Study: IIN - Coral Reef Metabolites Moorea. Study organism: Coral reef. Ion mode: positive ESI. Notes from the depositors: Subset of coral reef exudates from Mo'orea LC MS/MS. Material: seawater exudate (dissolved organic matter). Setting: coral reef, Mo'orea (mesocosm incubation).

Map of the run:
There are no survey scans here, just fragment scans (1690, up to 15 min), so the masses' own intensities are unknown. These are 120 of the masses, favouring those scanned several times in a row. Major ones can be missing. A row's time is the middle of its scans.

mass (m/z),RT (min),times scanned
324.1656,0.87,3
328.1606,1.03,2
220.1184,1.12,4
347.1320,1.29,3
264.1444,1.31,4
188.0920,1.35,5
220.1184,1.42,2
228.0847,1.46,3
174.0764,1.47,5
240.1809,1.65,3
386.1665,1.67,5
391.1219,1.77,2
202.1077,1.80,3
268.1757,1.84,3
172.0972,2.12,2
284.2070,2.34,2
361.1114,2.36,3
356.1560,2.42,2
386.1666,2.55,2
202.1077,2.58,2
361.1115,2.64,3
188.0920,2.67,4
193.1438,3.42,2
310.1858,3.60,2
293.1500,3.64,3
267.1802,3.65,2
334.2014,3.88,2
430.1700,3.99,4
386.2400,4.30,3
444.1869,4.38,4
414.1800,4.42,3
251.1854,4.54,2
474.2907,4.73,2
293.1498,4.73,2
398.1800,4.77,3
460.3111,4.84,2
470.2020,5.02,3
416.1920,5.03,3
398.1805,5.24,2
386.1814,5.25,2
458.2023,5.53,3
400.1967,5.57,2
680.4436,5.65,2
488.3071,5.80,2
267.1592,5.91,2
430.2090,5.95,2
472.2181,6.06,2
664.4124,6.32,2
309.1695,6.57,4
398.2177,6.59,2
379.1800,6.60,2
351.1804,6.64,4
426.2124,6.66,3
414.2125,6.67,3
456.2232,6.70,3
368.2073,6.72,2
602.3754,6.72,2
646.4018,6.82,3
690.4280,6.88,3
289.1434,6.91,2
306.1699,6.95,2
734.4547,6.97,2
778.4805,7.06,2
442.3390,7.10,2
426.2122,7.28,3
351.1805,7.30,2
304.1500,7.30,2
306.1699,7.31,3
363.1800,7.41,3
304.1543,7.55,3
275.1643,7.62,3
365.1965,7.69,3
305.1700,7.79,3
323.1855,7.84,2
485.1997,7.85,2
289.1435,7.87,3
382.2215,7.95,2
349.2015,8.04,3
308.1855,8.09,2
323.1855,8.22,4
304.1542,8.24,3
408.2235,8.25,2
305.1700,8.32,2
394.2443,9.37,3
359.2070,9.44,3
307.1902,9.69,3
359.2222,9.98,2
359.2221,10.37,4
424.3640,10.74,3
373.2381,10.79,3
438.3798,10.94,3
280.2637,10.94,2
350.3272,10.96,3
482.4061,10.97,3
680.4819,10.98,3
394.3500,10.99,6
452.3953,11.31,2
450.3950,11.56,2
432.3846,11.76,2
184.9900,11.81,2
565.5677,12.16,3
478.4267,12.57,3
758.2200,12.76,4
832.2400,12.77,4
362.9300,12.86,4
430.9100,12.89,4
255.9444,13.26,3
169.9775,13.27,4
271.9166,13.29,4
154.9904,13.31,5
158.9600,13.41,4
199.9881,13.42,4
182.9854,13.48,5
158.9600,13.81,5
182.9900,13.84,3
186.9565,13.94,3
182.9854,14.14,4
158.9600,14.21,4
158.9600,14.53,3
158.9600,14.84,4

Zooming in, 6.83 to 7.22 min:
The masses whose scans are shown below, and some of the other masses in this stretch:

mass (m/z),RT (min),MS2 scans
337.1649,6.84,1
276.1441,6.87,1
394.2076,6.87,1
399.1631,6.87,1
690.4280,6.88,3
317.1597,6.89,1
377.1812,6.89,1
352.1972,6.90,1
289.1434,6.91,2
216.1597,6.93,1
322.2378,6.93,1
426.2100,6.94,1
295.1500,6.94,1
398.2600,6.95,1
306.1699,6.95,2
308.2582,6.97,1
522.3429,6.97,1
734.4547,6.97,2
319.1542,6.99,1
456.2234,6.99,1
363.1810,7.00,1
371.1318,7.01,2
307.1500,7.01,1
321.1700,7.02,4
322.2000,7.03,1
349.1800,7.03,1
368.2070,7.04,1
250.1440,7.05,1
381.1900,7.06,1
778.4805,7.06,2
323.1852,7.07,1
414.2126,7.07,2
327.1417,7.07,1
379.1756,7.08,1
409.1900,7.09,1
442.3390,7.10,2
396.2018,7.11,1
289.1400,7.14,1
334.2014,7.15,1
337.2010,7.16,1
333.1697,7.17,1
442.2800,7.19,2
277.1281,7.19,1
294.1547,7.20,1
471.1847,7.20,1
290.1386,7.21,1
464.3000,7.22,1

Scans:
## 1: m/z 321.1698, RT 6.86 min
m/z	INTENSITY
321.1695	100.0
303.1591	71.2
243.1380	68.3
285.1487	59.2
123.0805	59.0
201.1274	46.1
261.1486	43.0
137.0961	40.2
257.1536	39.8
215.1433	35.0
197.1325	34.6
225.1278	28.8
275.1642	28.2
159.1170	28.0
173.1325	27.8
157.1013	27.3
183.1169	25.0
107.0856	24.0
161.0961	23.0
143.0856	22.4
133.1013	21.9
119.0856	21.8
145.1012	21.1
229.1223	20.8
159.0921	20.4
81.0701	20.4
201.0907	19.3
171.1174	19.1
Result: Assigned product ions: 303.1591 C18H23O4+, 285.1487 C18H21O3+, 243.1380 C16H19O2+, 123.0805 C8H11O+. Ion C18H25O5+, likely [M+H]+ of C18H24O5; structure open.

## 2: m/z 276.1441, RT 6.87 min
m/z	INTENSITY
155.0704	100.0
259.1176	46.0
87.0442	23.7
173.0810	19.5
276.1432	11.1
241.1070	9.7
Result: Composition C12H22NO6+; not identified further.

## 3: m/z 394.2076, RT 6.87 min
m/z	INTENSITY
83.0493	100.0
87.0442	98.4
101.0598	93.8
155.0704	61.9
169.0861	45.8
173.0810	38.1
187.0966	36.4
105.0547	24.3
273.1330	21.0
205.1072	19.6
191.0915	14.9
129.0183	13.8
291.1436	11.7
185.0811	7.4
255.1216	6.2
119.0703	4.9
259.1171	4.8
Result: Fragment formulas: 173.0810 C8H13O4+, 169.0861 C9H13O3+, 155.0704 C8H11O3+, 101.0598 C5H9O2+, 87.0442 C4H7O2+, 83.0493 C5H7O+. Ion C17H32NO9+, likely [M+NH4]+ of C17H28O9; structure open.
Ranked candidates for C17H28O9 [M+NH4]+:
CCC(O)CC(=O)OC(C)CC(=O)OC(C)CC(=O)OC(C)CC(=O)O (in silico), p=0.09
COC(=O)CC(C)OC(=O)CC(C)OC(=O)CC(C)OC(=O)CC(C)O (in silico), p=0.03
none of these, p=0.88

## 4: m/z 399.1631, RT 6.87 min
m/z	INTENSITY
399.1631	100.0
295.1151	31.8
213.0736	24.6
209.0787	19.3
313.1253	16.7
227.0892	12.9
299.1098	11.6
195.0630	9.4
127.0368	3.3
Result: Elutes with scan 3, and the two masses fit one molecule, C17H28O9, as [M+NH4]+ there and [M+Na]+ here. The ion is then C17H28NaO9+.
Ranked candidates for C17H28O9 [M+Na]+:
COC(=O)CC(C)OC(=O)CC(C)OC(=O)CC(C)OC(=O)CC(C)O (in silico), p=0.20
none of these, p=0.80

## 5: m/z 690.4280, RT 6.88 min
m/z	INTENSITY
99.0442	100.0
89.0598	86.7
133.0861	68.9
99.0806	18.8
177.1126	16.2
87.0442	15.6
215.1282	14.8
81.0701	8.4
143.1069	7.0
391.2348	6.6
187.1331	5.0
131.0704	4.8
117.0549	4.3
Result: Peaks explained: 133.0861 C6H13O3+, 99.0442 C5H7O2+, 89.0598 C4H9O2+. Ion C31H64NO15+, likely [M+NH4]+ of C31H60O15; structure open. Class: Organooxygen compounds.
Ranked candidates for C31H60O15 [M+NH4]+:
C#CCOCCOCCOCCOCCOCCOCCOCCOCCOCCOCCOCCOCCOCCOCCO, p=0.19
C=CC(=O)OCCOCCOCCOCCOCCOCCOCCOCCOCCOCCOCCOCCOCCOCC, p=0.06
none of these, p=0.75

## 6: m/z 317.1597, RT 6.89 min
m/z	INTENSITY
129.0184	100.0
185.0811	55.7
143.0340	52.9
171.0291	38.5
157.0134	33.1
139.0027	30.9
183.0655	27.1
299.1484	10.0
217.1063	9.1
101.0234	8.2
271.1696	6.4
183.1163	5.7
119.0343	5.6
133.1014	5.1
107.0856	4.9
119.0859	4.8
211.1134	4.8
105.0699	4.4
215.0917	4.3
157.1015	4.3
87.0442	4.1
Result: Peaks explained: 185.0811 C9H13O4+, 183.0655 C9H11O4+, 171.0291 C7H7O5+, 157.0134 C6H5O5+, 143.0340 C6H7O4+, 129.0184 C5H5O4+. Composition C15H25O7+; not identified further.

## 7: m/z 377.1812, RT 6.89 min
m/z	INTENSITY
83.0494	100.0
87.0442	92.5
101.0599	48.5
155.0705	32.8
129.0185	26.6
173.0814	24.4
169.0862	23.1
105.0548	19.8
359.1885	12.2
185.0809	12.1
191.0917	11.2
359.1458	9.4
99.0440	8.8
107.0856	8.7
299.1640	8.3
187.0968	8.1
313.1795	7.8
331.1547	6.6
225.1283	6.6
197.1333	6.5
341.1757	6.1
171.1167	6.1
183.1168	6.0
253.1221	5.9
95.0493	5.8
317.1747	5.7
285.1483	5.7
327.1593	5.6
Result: Appears at about the same time as scan 3, and the two masses fit one molecule, C17H28O9, as [M+NH4]+ there and [M+H]+ here. That would make the ion C17H29O9+.

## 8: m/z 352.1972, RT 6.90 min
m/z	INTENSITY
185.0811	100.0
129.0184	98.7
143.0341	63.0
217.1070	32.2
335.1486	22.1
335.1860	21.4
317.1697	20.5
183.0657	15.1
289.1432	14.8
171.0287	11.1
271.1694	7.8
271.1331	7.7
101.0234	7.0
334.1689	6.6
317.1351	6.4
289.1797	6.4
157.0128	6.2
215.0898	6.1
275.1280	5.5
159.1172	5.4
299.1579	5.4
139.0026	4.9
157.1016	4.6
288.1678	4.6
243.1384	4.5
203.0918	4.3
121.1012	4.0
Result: Ion C15H30NO8+, likely [M+NH4]+ of C15H26O8; structure open. Class: Carboxylic acids and derivatives. A better scan would help confirm this.

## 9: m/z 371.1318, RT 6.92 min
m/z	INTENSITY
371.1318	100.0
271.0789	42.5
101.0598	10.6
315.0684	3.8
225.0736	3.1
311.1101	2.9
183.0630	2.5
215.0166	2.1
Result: Ion C15H24NaO9+, likely [M+Na]+ of C15H24O9; structure open.

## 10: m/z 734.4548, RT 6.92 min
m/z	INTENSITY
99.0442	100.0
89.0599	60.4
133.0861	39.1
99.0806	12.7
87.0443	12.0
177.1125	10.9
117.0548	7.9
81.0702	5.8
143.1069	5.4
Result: Peaks explained: 133.0861 C6H13O3+, 99.0442 C5H7O2+, 89.0599 C4H9O2+. Ion C33H68NO16+, likely [M+NH4]+ of C33H64O16; structure open.

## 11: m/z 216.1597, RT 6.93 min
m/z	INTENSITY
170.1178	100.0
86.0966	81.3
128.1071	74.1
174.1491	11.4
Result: Fragments: 174.1491 C9H20NO2+, 170.1178 C9H16NO2+, 128.1071 C7H14NO+, 86.0966 C5H12N+. C11H21NO3, seen as [M+H]+; assigned to Ethyl 3-(N-butylacetamido)propionate, CCCCN(CCC(=O)OCC)C(C)=O. Class: Carboxylic acids and derivatives.
Ranked candidates for C11H21NO3 [M+H]+:
Ethyl 3-(N-butylacetamido)propionate, CCCCN(CCC(=O)OCC)C(C)=O, p=0.96
none of these, p=0.04

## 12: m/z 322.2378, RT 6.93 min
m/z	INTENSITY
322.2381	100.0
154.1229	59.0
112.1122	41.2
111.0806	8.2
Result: Fragments: 154.1229 C9H16NO+, 112.1122 C7H14N+, 111.0806 C7H11O+. Composition C19H32NO3+; not identified further.

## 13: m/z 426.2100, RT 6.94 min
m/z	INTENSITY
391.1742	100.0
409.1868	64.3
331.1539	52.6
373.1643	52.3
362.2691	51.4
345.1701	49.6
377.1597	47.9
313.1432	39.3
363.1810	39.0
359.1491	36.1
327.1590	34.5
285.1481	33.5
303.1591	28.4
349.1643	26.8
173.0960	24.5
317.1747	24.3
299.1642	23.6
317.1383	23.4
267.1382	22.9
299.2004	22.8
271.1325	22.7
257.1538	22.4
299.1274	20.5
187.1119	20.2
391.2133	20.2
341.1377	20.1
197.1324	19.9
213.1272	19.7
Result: Mass differences fit H2O + NH3 to 391.1742.

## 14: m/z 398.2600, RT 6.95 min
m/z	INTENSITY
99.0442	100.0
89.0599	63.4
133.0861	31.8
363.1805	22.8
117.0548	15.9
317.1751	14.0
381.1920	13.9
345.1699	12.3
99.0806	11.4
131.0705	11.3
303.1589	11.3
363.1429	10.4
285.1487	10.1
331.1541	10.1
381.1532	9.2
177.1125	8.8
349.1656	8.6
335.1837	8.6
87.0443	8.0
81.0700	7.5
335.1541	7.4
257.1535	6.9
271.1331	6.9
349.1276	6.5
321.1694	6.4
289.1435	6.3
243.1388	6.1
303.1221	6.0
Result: Low-mass fragments fit 133.0861 C6H13O3+, 117.0548 C5H9O3+, 99.0806 C6H11O+, 99.0442 C5H7O2+, 89.0599 C4H9O2+.

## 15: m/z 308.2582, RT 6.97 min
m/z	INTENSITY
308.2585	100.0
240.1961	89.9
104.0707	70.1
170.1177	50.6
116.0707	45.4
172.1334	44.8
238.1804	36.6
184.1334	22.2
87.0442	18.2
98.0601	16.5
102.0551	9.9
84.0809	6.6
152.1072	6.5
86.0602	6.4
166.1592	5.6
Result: Peaks explained: 240.1961 C14H26NO2+, 238.1804 C14H24NO2+, 172.1334 C9H18NO2+, 170.1177 C9H16NO2+, 116.0707 C5H10NO2+, 104.0707 C4H10NO2+. Composition C19H34NO2+; not identified further.

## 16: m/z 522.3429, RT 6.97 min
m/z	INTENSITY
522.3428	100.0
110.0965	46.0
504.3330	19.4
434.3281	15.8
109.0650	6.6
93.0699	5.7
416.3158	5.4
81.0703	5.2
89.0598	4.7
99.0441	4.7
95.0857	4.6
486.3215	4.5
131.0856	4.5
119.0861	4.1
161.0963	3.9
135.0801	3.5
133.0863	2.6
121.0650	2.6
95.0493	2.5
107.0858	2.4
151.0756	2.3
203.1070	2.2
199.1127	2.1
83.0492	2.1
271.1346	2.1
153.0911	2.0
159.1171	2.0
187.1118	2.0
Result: Peaks explained: 504.3330 C29H46NO6+, 110.0965 C7H12N+. Composition C29H48NO7+; not identified further.

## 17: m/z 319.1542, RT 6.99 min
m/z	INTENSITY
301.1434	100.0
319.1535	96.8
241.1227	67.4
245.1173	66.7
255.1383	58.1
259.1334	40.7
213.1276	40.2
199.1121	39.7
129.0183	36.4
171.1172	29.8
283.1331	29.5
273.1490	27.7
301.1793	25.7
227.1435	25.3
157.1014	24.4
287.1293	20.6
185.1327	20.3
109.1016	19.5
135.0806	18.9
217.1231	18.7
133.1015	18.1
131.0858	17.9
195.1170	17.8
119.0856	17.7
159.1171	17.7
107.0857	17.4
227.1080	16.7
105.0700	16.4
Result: Fragment formulas: 301.1434 C18H21O4+, 245.1173 C15H17O3+, 241.1227 C16H17O2+. Composition C18H23O5+; not identified further.

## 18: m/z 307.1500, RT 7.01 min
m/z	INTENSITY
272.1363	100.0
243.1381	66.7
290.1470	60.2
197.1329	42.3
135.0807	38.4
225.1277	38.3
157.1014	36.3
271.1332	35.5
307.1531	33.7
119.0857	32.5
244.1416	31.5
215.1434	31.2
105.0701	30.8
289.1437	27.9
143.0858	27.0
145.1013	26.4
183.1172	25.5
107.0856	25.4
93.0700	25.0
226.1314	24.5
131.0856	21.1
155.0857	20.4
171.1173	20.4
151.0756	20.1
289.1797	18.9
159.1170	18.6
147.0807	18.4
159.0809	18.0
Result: Low-mass fragments fit 157.1014 C12H13+, 143.0858 C11H11+, 135.0807 C9H11O+, 119.0857 C9H11+, 105.0701 C8H9+.

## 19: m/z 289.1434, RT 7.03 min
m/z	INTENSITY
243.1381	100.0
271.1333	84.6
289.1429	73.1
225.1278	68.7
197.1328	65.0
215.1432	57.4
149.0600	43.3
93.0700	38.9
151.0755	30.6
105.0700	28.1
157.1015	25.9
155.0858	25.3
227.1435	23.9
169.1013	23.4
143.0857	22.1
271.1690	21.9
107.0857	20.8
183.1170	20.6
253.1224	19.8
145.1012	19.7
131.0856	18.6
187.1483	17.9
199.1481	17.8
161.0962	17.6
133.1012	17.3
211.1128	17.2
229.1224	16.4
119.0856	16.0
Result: Fragments: 271.1333 C17H19O3+, 243.1381 C16H19O2+. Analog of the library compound (CC1C(=O)OC2C3=C(CO)C(=O)C=CC3(C)CCC12); mass difference +26.0157, +C2H2. 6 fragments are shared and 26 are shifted. That gives C17H20O4 ([M+H]+). Treat the relationship as a lead only.

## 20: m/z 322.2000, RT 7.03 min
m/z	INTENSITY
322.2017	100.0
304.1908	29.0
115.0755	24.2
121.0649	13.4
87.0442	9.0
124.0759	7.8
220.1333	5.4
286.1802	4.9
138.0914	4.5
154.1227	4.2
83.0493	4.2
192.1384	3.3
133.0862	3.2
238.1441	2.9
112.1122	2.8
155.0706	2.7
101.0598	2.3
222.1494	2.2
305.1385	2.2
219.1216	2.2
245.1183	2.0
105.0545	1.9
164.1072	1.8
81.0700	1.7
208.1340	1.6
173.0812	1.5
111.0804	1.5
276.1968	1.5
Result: Fragments: 304.1908 C18H26NO3+, 121.0649 C8H9O+, 115.0755 C6H11O2+. Composition C18H28NO4+; not identified further.

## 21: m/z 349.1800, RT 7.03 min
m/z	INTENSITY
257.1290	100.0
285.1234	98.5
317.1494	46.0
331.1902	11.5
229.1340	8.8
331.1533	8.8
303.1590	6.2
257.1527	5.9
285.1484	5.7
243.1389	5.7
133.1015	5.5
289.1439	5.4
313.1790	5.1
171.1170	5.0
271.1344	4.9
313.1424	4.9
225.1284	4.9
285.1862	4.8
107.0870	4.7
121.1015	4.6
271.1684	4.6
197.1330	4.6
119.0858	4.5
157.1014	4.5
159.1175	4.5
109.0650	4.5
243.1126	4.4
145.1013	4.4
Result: Likely metal adduct ion.

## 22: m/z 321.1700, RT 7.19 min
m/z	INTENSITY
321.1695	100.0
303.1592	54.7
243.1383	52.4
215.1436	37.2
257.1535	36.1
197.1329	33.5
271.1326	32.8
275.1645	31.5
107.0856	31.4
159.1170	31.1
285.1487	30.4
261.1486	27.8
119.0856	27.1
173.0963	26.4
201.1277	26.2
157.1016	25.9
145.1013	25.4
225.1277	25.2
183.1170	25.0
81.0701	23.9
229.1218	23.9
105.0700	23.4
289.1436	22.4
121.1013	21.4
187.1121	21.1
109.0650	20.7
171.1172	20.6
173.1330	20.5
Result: Fragments: 303.1592 C18H23O4+, 257.1535 C17H21O2+, 243.1383 C16H19O2+, 215.1436 C15H19O+. Composition C18H25O5+; not identified further.

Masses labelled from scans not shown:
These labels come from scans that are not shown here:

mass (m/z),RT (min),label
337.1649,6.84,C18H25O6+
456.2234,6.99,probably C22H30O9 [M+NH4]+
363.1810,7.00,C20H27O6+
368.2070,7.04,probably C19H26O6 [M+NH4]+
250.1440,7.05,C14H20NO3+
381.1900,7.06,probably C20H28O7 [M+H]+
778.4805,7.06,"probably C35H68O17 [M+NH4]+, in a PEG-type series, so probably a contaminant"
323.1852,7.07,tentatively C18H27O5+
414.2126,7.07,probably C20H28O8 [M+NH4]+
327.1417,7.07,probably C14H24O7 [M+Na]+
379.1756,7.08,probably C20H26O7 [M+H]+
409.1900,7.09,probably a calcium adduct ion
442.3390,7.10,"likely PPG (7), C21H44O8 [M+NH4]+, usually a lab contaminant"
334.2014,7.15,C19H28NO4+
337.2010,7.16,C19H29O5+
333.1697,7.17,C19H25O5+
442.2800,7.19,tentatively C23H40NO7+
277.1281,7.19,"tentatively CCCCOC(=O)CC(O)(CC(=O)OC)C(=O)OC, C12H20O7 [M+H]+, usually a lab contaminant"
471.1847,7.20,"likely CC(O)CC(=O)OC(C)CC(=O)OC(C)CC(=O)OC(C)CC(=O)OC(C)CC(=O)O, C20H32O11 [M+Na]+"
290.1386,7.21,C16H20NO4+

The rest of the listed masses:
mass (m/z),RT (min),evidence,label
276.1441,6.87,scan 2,C12H22NO6+
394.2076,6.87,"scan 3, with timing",probably [M+NH4]+ of the molecule that gives 377.1812 (C17H28O9)
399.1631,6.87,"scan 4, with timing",probably [M+Na]+ of the molecule that gives 377.1812 (C17H28O9)
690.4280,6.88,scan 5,"probably C31H60O15 [M+NH4]+, in a PEG-type series, so probably a contaminant"
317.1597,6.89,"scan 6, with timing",probably [M+H-H2O]+ of the molecule that gives 352.1972 (C15H26O8)
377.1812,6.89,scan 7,probably C17H28O9 [M+H]+
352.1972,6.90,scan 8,probably C15H26O8 [M+NH4]+
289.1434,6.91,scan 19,probably C17H20O4 [M+H]+
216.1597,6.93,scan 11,"Ethyl 3-(N-butylacetamido)propionate, C11H21NO3 [M+H]+"
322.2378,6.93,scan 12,C19H32NO3+
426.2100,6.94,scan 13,unlabelled
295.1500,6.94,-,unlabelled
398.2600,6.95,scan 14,unlabelled
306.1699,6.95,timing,probably [M+NH4]+ of the molecule that gives 289.1434 (C17H20O4)
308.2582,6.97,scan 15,C19H34NO2+
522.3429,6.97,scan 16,C29H48NO7+
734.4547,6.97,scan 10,"probably C33H64O16 [M+NH4]+, in a PEG-type series, so probably a contaminant"
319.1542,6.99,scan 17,C18H23O5+
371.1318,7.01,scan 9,probably C15H24O9 [M+Na]+
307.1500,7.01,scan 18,unlabelled
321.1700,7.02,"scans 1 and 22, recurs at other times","probably C18H24O5 [M+H]+ (perhaps background, or a peak's tail)"
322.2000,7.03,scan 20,C18H28NO4+
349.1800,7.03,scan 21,probably a metal adduct ion
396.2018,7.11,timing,probably [M+NH4]+ of the molecule that gives 379.1756 (C20H26O7)
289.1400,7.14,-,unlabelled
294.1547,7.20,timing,"probably [M+NH4]+ of the molecule that gives 277.1281 (tentatively CCCCOC(=O)CC(O)(CC(=O)OC)C(=O)OC), usually a lab contaminant"
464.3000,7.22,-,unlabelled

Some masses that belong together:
- At 6.89 min, 3 masses probably come from one molecule, C17H28O9: 377.1812 [M+H]+, 399.1631 [M+Na]+ and 394.2076 [M+NH4]+.
- At 6.90 min, 2 masses probably come from one molecule, C15H26O8: 352.1972 [M+NH4]+ and 317.1597 [M+H-H2O]+.
- At 6.91 min, 2 masses probably come from one molecule, C17H20O4: 289.1434 [M+H]+ and 306.1699 [M+NH4]+.
- At 7.08 min, 2 masses probably come from one molecule, C20H26O7: 379.1756 [M+H]+ and 396.2018 [M+NH4]+.
- At 7.19 min, 2 masses probably come from one molecule, tentatively CCCCOC(=O)CC(O)(CC(=O)OC)C(=O)OC (C12H20O7), usually a lab contaminant: 277.1281 [M+H]+ and 294.1547 [M+NH4]+.